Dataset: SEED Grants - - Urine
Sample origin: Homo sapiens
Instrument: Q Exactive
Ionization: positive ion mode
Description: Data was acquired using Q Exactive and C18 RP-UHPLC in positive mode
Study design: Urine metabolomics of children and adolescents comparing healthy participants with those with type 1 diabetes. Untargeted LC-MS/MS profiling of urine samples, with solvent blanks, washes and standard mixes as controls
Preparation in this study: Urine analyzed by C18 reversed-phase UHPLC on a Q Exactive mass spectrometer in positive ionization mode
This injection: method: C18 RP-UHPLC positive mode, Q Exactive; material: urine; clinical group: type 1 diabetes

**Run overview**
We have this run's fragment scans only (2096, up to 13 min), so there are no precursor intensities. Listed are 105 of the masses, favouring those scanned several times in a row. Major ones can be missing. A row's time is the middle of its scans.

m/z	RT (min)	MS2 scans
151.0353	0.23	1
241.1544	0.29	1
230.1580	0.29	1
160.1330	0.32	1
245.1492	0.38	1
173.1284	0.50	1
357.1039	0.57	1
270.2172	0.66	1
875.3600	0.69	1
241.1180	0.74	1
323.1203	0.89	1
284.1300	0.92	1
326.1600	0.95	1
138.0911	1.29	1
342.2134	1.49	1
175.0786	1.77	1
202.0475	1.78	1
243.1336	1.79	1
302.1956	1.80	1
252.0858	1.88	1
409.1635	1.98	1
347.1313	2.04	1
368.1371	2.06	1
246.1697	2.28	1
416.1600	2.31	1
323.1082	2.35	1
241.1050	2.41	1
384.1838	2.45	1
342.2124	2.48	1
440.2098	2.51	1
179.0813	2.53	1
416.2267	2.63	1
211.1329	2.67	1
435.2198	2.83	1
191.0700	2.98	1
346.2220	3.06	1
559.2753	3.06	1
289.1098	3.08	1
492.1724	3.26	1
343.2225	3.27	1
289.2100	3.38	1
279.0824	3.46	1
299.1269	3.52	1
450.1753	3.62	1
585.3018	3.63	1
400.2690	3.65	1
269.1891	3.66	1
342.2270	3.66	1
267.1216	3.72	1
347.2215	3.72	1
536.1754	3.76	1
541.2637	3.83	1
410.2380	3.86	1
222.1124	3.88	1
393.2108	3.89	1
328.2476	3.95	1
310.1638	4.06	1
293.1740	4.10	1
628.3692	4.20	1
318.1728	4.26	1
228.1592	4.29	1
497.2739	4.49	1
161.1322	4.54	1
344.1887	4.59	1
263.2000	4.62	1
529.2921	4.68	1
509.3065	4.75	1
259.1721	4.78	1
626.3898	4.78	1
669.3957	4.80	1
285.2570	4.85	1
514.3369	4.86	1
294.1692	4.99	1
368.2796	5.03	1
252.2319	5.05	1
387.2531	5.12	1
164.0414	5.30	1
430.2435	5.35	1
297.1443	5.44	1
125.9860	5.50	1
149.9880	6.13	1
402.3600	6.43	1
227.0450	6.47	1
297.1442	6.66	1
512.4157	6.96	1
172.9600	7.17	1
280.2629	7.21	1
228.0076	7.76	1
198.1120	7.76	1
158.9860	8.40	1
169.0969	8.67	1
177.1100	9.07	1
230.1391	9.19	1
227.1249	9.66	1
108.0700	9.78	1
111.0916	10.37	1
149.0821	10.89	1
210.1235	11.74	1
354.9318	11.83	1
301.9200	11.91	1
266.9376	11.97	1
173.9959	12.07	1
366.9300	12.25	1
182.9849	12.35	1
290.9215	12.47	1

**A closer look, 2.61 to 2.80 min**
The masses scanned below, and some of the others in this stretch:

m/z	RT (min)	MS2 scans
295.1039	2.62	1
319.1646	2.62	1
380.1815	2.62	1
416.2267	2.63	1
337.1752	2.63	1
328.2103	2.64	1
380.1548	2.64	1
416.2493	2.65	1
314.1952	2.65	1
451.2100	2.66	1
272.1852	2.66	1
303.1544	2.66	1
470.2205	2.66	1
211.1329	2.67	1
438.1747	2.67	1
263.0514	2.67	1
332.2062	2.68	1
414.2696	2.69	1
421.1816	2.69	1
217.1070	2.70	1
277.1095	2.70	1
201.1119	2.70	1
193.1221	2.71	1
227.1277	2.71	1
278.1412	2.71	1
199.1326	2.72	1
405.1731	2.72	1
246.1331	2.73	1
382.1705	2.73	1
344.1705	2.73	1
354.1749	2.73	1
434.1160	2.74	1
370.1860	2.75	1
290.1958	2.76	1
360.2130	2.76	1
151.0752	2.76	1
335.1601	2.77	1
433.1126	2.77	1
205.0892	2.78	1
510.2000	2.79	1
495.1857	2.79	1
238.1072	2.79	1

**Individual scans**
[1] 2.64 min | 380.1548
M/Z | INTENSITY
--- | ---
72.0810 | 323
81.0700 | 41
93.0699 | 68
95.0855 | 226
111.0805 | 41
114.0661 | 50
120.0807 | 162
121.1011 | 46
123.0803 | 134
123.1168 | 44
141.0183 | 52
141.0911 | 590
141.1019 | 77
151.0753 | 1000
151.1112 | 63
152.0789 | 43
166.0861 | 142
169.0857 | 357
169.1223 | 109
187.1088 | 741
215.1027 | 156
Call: Ion formula probably C15H26NO10+. (p = 0.82).
Peak assignments: m/z 81.0700 C6H9+; m/z 93.0699 C7H9+; m/z 95.0855 C7H11+; m/z 111.0805 C7H11O+; m/z 121.1011 C9H13+; m/z 123.0803 C8H11O+; m/z 123.1168 C9H15+; m/z 141.0183 C6H5O4+; m/z 141.0911 C8H13O2+; m/z 151.0753 C9H11O2+; m/z 151.1112 C10H15O+; m/z 166.0861 C9H12NO2+; m/z 169.0857 C9H13O3+; m/z 169.1223 C10H17O2+

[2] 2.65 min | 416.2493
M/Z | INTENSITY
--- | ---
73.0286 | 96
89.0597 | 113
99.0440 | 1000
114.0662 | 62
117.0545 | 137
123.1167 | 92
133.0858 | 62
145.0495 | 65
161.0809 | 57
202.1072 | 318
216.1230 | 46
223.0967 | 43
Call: Ion formula C17H38NO10+; adduct and structure open. (p = 0.94).
Peak assignments: m/z 73.0286 C3H5O2+; m/z 89.0597 C4H9O2+; m/z 99.0440 C5H7O2+; m/z 117.0545 C5H9O3+; m/z 123.1167 C9H15+; m/z 133.0858 C6H13O3+; m/z 145.0495 C6H9O4+; m/z 161.0809 C7H13O4+; m/z 202.1072 C9H16NO4+; m/z 216.1230 C10H18NO4+; m/z 223.0967 C12H15O4+

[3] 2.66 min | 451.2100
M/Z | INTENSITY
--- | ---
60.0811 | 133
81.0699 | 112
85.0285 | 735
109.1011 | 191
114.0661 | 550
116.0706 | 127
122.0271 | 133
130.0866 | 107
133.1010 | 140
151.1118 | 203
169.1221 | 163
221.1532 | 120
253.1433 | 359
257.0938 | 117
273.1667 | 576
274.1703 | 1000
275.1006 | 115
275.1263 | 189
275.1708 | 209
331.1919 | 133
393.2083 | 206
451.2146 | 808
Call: Fragments with one fitting formula: 169.1221 C10H17O2+, 151.1118 C10H15O+, 133.1010 C10H13+, 130.0866 C6H12NO2+, 116.0706 C5H10NO2+, 114.0661 C4H8N3O+, 109.1011 C8H13+, 85.0285 C4H5O2+, 81.0699 C6H9+, 60.0811 C3H10N+. Often a marker: 85.0285 (the acylcarnitine marker); isomers are possible.

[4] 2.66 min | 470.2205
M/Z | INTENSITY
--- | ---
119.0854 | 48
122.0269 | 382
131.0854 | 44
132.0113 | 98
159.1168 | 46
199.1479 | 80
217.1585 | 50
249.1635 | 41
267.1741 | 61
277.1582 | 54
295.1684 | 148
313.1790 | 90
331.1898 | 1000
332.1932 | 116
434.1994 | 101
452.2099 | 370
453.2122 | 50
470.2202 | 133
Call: Ion C23H36NO7S+, likely [M+H]+ of C23H35NO7S; structure open. (p = 0.85).
Peak assignments: m/z 119.0854 C9H11+; m/z 122.0269 C3H8NO2S+; m/z 131.0854 C10H11+; m/z 132.0113 C4H6NO2S+; m/z 159.1168 C12H15+; m/z 199.1479 C15H19+; m/z 217.1585 C15H21O+; m/z 249.1635 C19H21+; m/z 267.1741 C19H23O+; m/z 277.1582 C20H21O+; m/z 295.1684 C20H23O2+; m/z 313.1790 C20H25O3+; m/z 331.1898 C20H27O4+ (C3H9NO3S lost); m/z 434.1994 C23H32NO5S+ (2 H2O lost); m/z 452.2099 C23H34NO6S+ (H2O lost); m/z 470.2202 precursor

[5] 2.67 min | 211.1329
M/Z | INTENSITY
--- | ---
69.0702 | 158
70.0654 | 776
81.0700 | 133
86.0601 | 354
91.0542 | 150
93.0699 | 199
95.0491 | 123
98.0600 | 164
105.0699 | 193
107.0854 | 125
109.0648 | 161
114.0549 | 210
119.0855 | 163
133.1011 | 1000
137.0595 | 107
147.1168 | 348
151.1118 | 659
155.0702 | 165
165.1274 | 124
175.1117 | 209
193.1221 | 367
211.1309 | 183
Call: Precursor loses H2O to 193.1221, 2 H2O to 175.1117, C2H4O2 to 151.1118, CH2O2 + H2O to 147.1168. Fragments with one fitting formula: 165.1274 C11H17O+, 155.0702 C8H11O3+, 151.1118 C10H15O+, 147.1168 C11H15+, 133.1011 C10H13+, 119.0855 C9H11+, 109.0648 C7H9O+, 107.0854 C8H11+, 105.0699 C8H9+, 95.0491 C6H7O+, 93.0699 C7H9+, 91.0542 C7H7+, 81.0700 C6H9+, 69.0702 C5H9+.

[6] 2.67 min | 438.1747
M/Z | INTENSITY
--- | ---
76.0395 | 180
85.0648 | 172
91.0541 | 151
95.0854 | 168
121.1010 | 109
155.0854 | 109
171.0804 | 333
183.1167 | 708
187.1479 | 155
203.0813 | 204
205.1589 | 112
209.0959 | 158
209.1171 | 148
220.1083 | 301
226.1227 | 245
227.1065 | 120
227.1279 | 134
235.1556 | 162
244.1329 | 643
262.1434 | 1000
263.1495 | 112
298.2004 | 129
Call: Ion C21H28NO9+, likely [M+H]+ of C21H27NO9; structure open. (p = 0.80). Likely class: Organooxygen compounds.
Peak assignments: m/z 76.0395 C2H6NO2+; m/z 85.0648 C5H9O+; m/z 91.0541 C7H7+; m/z 95.0854 C7H11+; m/z 121.1010 C9H13+; m/z 155.0854 C12H11+; m/z 171.0804 C12H11O+; m/z 183.1167 C14H15+; m/z 187.1479 C14H19+; m/z 205.1589 C14H21O+; m/z 209.0959 C15H13O+; m/z 209.1171 C12H17O3+; m/z 226.1227 C15H16NO+; m/z 227.1065 C15H15O2+; m/z 227.1279 C12H19O4+; m/z 235.1556 C14H21NO2+•; m/z 244.1329 C15H18NO2+ (C6H10O7 lost); m/z 262.1434 C15H20NO3+ (C6H8O6 lost)

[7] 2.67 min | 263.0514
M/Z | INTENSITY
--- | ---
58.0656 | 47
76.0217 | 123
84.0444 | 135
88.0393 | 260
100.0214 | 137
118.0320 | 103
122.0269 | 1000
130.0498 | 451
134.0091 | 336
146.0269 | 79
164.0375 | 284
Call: Likely N-Acetyl-S-(N-allylthiocarbamoyl)-cysteine, C=CCNC(=S)SCC(NC(C)=O)C(=O)O (C9H14N2O3S2, [M+H]+). (p = 0.74). Likely class: Carboxylic acids and derivatives.
Peak assignments: m/z 58.0656 C3H8N+; m/z 76.0217 C2H6NS+ (C7H9NO3S lost); m/z 84.0444 C4H6NO+ (C5H9NO2S2 lost); m/z 88.0393 C3H6NO2+ (C6H9NOS2 lost); m/z 100.0214 C4H6NS+ (piece *C(=S)NCC=C); m/z 118.0320 C4H8NOS+ (C5H7NO2S lost); m/z 122.0269 C3H8NO2S+ (C6H7NOS lost); m/z 130.0498 C5H8NO3+ (piece *CC(NC(C)=O)C(=O)O); m/z 134.0091 C4H8NS2+ (piece *SC(=S)NCC=C); m/z 146.0269 C5H8NO2S+ (C4H7NOS lost); m/z 164.0375 C5H10NO3S+ (piece *SCC(NC(C)=O)C(=O)O)
Ranked candidates for C9H14N2O3S2 [M+H]+: N-Acetyl-S-(N-allylthiocarbamoyl)-cysteine, C=CCNC(=S)SCC(NC(C)=O)C(=O)O 0.74; other 0.26

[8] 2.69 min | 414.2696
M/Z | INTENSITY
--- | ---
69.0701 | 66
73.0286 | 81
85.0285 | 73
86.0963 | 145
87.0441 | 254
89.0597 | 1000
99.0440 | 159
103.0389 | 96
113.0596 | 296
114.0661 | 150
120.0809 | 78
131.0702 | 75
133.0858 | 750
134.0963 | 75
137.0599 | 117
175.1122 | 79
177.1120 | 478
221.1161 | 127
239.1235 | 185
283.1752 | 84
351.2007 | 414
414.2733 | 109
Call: Formula candidates: C18H40NO9+, score 0.79. If C18H40NO9+: assigned product ions: 351.2007 C16H31O8+, 283.1752 C12H27O7+, 221.1161 C13H17O3+, 177.1120 C8H17O4+, 175.1122 C12H15O+, 137.0599 C8H9O2+, 133.0858 C6H13O3+, 131.0702 C6H11O3+, 113.0596 C6H9O2+, 103.0389 C4H7O3+, 99.0440 C5H7O2+, 89.0597 C4H9O2+, 87.0441 C4H7O2+, 85.0285 C4H5O2+, 73.0286 C3H5O2+, 69.0701 C5H9+.

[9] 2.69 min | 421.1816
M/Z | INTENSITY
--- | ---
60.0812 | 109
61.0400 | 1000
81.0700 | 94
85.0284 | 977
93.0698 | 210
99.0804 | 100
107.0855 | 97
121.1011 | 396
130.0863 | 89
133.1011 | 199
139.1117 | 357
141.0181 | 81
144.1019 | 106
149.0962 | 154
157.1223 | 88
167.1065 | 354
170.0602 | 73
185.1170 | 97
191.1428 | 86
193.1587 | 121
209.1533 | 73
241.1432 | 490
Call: Ion formula probably C17H29N2O10+. Another ion of the same compound would help confirm this. (p = 0.69).
Peak assignments: m/z 60.0812 C3H10N+; m/z 81.0700 C6H9+; m/z 85.0284 C4H5O2+; m/z 93.0698 C7H9+; m/z 99.0804 C6H11O+; m/z 107.0855 C8H11+; m/z 121.1011 C9H13+; m/z 130.0863 C6H12NO2+; m/z 133.1011 C10H13+; m/z 139.1117 C9H15O+; m/z 141.0181 C6H5O4+; m/z 144.1019 C7H14NO2+; m/z 149.0962 C10H13O+; m/z 157.1223 C9H17O2+; m/z 167.1065 C10H15O2+; m/z 170.0602 C11H8NO+; m/z 185.1170 C10H17O3+; m/z 191.1428 C13H19O+; m/z 193.1587 C13H21O+; m/z 209.1533 C13H21O2+; m/z 241.1432 C13H21O4+ (C4H8N2O6 lost)

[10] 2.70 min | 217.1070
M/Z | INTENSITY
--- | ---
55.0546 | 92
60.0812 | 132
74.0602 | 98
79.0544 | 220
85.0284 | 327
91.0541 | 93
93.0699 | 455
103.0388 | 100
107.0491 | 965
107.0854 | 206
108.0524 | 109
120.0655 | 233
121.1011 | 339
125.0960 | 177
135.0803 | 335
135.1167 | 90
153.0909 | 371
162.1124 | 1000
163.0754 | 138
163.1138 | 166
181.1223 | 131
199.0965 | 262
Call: Ion C10H17O5+, likely [M+H]+ of C10H16O5; structure open. (p = 0.87).
Peak assignments: m/z 55.0546 C4H7+ (C6H10O5 lost); m/z 79.0544 C6H7+ (C4H10O5 lost); m/z 85.0284 C4H5O2+ (C6H12O3 lost); m/z 91.0541 C7H7+; m/z 93.0699 C7H9+ (C3H8O5 lost); m/z 103.0388 C4H7O3+ (C6H10O2 lost); m/z 107.0491 C7H7O+; m/z 107.0854 C8H11+ (C2H6O5 lost); m/z 121.1011 C9H13+ (CH4O5 lost); m/z 125.0960 C8H13O+ (C2H4O4 lost); m/z 135.0803 C9H11O+; m/z 153.0909 C9H13O2+ (CH2O2 + H2O lost); m/z 163.0754 C10H11O2+ (3 H2O lost); m/z 199.0965 C10H15O4+ (H2O lost)

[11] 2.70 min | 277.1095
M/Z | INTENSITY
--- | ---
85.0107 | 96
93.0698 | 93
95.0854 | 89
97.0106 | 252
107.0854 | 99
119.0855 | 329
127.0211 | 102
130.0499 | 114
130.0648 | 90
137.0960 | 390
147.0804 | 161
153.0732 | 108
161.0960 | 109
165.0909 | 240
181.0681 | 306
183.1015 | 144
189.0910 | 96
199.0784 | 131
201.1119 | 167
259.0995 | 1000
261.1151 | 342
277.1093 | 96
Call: Precursor loses H2O to 259.0995. Formula candidates: C15H18ClN2O+, score 0.68; C12H21O5S+, score 0.32. If right, neutral C15H17ClN2O, [M+H]+. If C15H18ClN2O+: assigned product ions: 259.0995 C15H16ClN2+, 161.0960 C11H13O+, 147.0804 C10H11O+, 137.0960 C9H13O+, 130.0648 C9H8N+, 119.0855 C9H11+, 107.0854 C8H11+, 95.0854 C7H11+, 93.0698 C7H9+.

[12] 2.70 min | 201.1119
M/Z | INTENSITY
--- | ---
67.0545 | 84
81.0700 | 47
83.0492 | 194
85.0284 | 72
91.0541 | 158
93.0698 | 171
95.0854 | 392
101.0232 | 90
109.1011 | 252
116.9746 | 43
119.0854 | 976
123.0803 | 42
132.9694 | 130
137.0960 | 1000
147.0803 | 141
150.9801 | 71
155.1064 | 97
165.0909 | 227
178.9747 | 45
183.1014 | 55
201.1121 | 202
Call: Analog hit: Azelaic acid | O=C(O)CCCCCCCC(=O)O | [M+H]+ | delta +12.0000 | +C. So [M+H]+ of C10H16O4. The link is tentative.
Peak assignments: m/z 67.0545 C5H7+ (C5H10O4 lost); m/z 81.0700 C6H9+ (C4H8O4 lost); m/z 83.0492 C5H7O+ (C5H10O3 lost); m/z 85.0284 C4H5O2+ (C6H12O2 lost); m/z 91.0541 C7H7+; m/z 93.0698 C7H9+ (C3H8O4 lost); m/z 95.0854 C7H11+ (C3H6O4 lost); m/z 109.1011 C8H13+ (C2H4O4 lost); m/z 119.0854 C9H11+; m/z 123.0803 C8H11O+ (C2H6O3 lost); m/z 137.0960 C9H13O+ (CH2O2 + H2O lost); m/z 147.0803 C10H11O+ (3 H2O lost); m/z 155.1064 C9H15O2+ (CH2O2 lost); m/z 165.0909 C10H13O2+ (2 H2O lost); m/z 183.1014 C10H15O3+ (H2O lost); m/z 201.1121 precursor

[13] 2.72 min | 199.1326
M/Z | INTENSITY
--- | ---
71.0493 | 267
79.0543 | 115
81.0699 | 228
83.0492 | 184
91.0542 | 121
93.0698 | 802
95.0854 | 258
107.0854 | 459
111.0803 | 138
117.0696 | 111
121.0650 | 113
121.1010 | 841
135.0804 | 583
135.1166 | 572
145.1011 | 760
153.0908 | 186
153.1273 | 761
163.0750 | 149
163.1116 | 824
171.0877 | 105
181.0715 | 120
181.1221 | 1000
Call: Ion C11H19O3+, likely [M+H]+ of C11H18O3; structure open. (p = 0.84).
Peak assignments: m/z 71.0493 C4H7O+ (C7H12O2 lost); m/z 79.0543 C6H7+ (C5H12O3 lost); m/z 81.0699 C6H9+ (C5H10O3 lost); m/z 83.0492 C5H7O+ (C6H12O2 lost); m/z 91.0542 C7H7+; m/z 93.0698 C7H9+ (C4H10O3 lost); m/z 95.0854 C7H11+ (C4H8O3 lost); m/z 107.0854 C8H11+ (C3H8O3 lost); m/z 111.0803 C7H11O+ (C4H8O2 lost); m/z 117.0696 C9H9+; m/z 121.0650 C8H9O+; m/z 121.1010 C9H13+ (C2H6O3 lost); m/z 135.0804 C9H11O+; m/z 135.1166 C10H15+ (CH2O2 + H2O lost); m/z 145.1011 C11H13+ (3 H2O lost); m/z 153.0908 C9H13O2+ (C2H6O lost); m/z 153.1273 C10H17O+ (CH2O2 lost); m/z 163.1116 C11H15O+ (2 H2O lost); m/z 181.1221 C11H17O2+ (H2O lost)

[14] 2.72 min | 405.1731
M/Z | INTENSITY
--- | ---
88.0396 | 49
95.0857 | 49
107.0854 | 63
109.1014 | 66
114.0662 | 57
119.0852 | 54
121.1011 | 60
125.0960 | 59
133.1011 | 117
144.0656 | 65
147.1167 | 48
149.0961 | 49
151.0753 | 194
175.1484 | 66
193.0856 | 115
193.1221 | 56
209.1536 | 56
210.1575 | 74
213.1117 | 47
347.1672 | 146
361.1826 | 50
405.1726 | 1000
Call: Precursor loses CO2 to 361.1826. Formula candidates: C20H23F2N4O3+, score 0.77. If right, neutral C20H22F2N4O3, [M+H]+. If C20H23F2N4O3+: assigned ions: 361.1826 C19H23F2N4O+, 347.1672 C18H21F2N4O+, 209.1536 C13H21O2+, 193.1221 C12H17O2+, 193.0856 C11H13O3+, 151.0753 C9H11O2+, 149.0961 C10H13O+, 147.1167 C11H15+, 144.0656 C6H10NO3+, 133.1011 C10H13+, 125.0960 C8H13O+, 121.1011 C9H13+, 119.0852 C9H11+, 114.0662 C4H8N3O+, 109.1014 C8H13+, 107.0854 C8H11+, 95.0857 C7H11+, 88.0396 C3H6NO2+.

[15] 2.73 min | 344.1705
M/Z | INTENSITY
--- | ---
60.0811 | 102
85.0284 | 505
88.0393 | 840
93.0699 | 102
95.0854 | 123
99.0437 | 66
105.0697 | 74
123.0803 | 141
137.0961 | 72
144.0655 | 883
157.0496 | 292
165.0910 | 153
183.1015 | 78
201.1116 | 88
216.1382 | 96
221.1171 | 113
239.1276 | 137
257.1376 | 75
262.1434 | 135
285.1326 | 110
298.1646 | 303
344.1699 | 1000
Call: Ion C16H26NO7+, likely [M+H]+ of C16H25NO7; structure open. (p = 0.88). Likely class: Carboxylic acids and derivatives.
Peak assignments: m/z 60.0811 C3H10N+; m/z 85.0284 C4H5O2+; m/z 88.0393 C3H6NO2+; m/z 93.0699 C7H9+; m/z 95.0854 C7H11+; m/z 99.0437 C5H7O2+; m/z 105.0697 C8H9+; m/z 123.0803 C8H11O+; m/z 137.0961 C9H13O+; m/z 144.0655 C6H10NO3+; m/z 157.0496 C7H9O4+ (C9H17NO3 lost); m/z 165.0910 C10H13O2+ (C6H13NO5 lost); m/z 183.1015 C10H15O3+ (C6H11NO4 lost); m/z 201.1116 C10H17O4+ (C6H9NO3 lost); m/z 216.1382 C14H18NO+; m/z 221.1171 C13H17O3+ (C3H9NO4 lost); m/z 239.1276 C13H19O4+ (C3H7NO3 lost); m/z 257.1376 C13H21O5+ (C3H5NO2 lost); m/z 262.1434 C15H20NO3+; m/z 285.1326 C14H21O6+ (C2H5NO lost); m/z 298.1646 C15H24NO5+ (CH2O2 lost); m/z 344.1699 precursor

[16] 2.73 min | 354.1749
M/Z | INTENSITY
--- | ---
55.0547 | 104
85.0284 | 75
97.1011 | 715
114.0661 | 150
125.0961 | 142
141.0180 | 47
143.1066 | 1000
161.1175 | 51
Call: Ion C14H28NO9+, likely [M+NH4]+ of C14H24O9; structure open. (p = 0.97).
Peak assignments: m/z 55.0547 C4H7+; m/z 85.0284 C4H5O2+; m/z 97.1011 C7H13+; m/z 125.0961 C8H13O+; m/z 141.0180 C6H5O4+; m/z 143.1066 C8H15O2+; m/z 161.1175 C8H17O3+ (C6H11NO6 lost)

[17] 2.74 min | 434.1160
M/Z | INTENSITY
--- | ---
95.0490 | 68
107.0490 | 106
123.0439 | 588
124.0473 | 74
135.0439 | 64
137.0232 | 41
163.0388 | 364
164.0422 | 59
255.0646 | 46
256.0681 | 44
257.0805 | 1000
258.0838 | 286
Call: Ion formula C21H21O10+; adduct and structure open. The selected precursor is its M+1 isotope peak. (p = 0.92)

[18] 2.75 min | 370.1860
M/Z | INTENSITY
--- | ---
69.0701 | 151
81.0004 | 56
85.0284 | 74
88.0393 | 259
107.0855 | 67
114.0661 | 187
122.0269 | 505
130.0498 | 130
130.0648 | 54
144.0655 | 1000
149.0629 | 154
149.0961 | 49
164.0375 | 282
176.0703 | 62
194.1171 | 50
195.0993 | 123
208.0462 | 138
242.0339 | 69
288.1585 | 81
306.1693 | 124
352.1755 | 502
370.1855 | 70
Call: Ion C18H28NO7+, likely [M+H]+ of C18H27NO7; structure open. (p = 0.76).
Peak assignments: m/z 69.0701 C5H9+; m/z 85.0284 C4H5O2+; m/z 88.0393 C3H6NO2+; m/z 107.0855 C8H11+; m/z 130.0498 C5H8NO3+; m/z 130.0648 C9H8N+; m/z 144.0655 C6H10NO3+; m/z 149.0961 C10H13O+; m/z 176.0703 C10H10NO2+ (C8H18O5 lost); m/z 194.1171 C11H16NO2+ (C7H12O5 lost); m/z 288.1585 C17H22NO3+; m/z 306.1693 C17H24NO4+ (CH2O2 + H2O lost); m/z 352.1755 C18H26NO6+ (H2O lost); m/z 370.1855 precursor

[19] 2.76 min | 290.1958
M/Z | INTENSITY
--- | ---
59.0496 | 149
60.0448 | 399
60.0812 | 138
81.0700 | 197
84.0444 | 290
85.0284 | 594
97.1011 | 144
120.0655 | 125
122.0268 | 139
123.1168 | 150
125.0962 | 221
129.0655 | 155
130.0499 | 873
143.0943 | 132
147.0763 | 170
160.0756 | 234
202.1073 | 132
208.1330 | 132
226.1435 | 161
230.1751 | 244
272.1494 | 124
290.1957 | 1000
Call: Fragments are those of a acylcarnitine. Mass fits CAR 7:0;O, C14H27NO5, as [M+H]+.
Peak assignments: m/z 59.0496 C3H7O+; m/z 60.0448 C2H6NO+; m/z 60.0812 C3H10N+; m/z 81.0700 C6H9+; m/z 84.0444 C4H6NO+; m/z 85.0284 C4H5O2+; m/z 97.1011 C7H13+ (C7H15NO5 lost); m/z 120.0655 C4H10NO3+ (C10H18O2 lost); m/z 123.1168 C9H15+ (C5H13NO5 lost); m/z 125.0962 C8H13O+ (C6H15NO4 lost); m/z 130.0499 C5H8NO3+ (C9H20O2 lost); m/z 202.1073 C9H16NO4+ (C5H12O lost); m/z 208.1330 C12H18NO2+; m/z 226.1435 C12H20NO3+; m/z 230.1751 C12H24NO3+ (C2H4O2 lost); m/z 290.1957 precursor

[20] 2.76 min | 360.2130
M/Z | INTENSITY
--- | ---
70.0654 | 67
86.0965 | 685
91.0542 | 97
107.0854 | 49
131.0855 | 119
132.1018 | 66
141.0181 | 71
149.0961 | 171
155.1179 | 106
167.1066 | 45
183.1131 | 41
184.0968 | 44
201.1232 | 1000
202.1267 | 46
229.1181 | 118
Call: Tentatively Asp-Ile-Ile, CCC(C)C(NC(=O)C(NC(=O)C(N)CC(=O)O)C(C)CC)C(=O)O or a related isomer (C16H29N3O6, [M+H]+). (p = 0.51).
Peak assignments: m/z 70.0654 C4H8N+; m/z 86.0965 C5H12N+; m/z 91.0542 C7H7+; m/z 107.0854 C8H11+; m/z 131.0855 C10H11+; m/z 132.1018 C6H14NO2+; m/z 141.0181 C6H5O4+; m/z 149.0961 C10H13O+; m/z 155.1179 C8H15N2O+; m/z 167.1066 C10H15O2+ (C6H15N3O4 lost); m/z 183.1131 C9H15N2O2+ (C7H15NO4 lost); m/z 184.0968 C9H14NO3+ (C7H16N2O3 lost); m/z 201.1232 C9H17N2O3+ (C7H13NO3 lost); m/z 229.1181 C10H17N2O4+ (C6H13NO2 lost)

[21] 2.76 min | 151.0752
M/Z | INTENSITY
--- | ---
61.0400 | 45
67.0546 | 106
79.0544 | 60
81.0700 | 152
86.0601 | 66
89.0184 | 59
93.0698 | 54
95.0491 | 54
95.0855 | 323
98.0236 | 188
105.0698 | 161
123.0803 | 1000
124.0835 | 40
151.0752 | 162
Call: Ion formula C9H11O2+; adduct and structure open. (p = 0.99).
Peak assignments: m/z 67.0546 C5H7+ (C4H4O2 lost); m/z 79.0544 C6H7+ (C3H4O2 lost); m/z 81.0700 C6H9+ (C3H2O2 lost); m/z 93.0698 C7H9+ (C2H2O2 lost); m/z 95.0491 C6H7O+ (C3H4O lost); m/z 95.0855 C7H11+ (C2O2 lost); m/z 105.0698 C8H9+ (CH2O2 lost); m/z 123.0803 C8H11O+ (CO lost); m/z 151.0752 precursor

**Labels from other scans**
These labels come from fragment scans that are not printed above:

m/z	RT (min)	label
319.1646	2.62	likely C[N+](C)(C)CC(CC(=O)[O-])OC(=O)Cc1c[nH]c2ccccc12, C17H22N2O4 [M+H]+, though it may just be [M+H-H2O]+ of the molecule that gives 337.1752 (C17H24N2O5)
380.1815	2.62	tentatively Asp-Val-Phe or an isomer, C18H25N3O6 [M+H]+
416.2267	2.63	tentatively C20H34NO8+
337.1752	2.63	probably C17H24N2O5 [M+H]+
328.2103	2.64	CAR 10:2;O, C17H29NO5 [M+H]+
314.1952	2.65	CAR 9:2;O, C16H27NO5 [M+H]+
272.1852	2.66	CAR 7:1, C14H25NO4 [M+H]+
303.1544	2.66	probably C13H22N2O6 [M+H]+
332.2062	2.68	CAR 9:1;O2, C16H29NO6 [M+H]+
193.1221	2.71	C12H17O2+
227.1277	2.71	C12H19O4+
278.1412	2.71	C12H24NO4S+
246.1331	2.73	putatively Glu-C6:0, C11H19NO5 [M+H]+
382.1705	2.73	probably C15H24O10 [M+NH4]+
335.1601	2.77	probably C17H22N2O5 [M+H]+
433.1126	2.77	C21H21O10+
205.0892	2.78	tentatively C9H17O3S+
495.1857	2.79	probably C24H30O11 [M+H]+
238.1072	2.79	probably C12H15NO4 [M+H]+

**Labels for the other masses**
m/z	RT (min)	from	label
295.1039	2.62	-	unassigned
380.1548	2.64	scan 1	tentatively C15H26NO10+
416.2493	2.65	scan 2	C17H38NO10+
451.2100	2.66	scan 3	unassigned
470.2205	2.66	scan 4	probably C23H35NO7S [M+H]+
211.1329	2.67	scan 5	unassigned
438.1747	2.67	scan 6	probably C21H27NO9 [M+H]+
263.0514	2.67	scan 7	likely N-Acetyl-S-(N-allylthiocarbamoyl)-cysteine, C9H14N2O3S2 [M+H]+
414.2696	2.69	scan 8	unassigned
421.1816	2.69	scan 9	tentatively C17H29N2O10+
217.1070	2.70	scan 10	probably C10H16O5 [M+H]+
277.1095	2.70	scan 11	unassigned
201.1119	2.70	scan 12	probably C10H16O4 [M+H]+
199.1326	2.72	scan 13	probably C11H18O3 [M+H]+
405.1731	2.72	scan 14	unassigned
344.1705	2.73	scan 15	probably C16H25NO7 [M+H]+
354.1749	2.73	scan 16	probably C14H24O9 [M+NH4]+
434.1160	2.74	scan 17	perhaps an isotope peak of C21H21O10+
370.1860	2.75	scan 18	probably C18H27NO7 [M+H]+
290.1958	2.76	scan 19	CAR 7:0;O, C14H27NO5 [M+H]+
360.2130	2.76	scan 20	tentatively Asp-Ile-Ile or an isomer, C16H29N3O6 [M+H]+
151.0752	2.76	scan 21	C9H11O2+
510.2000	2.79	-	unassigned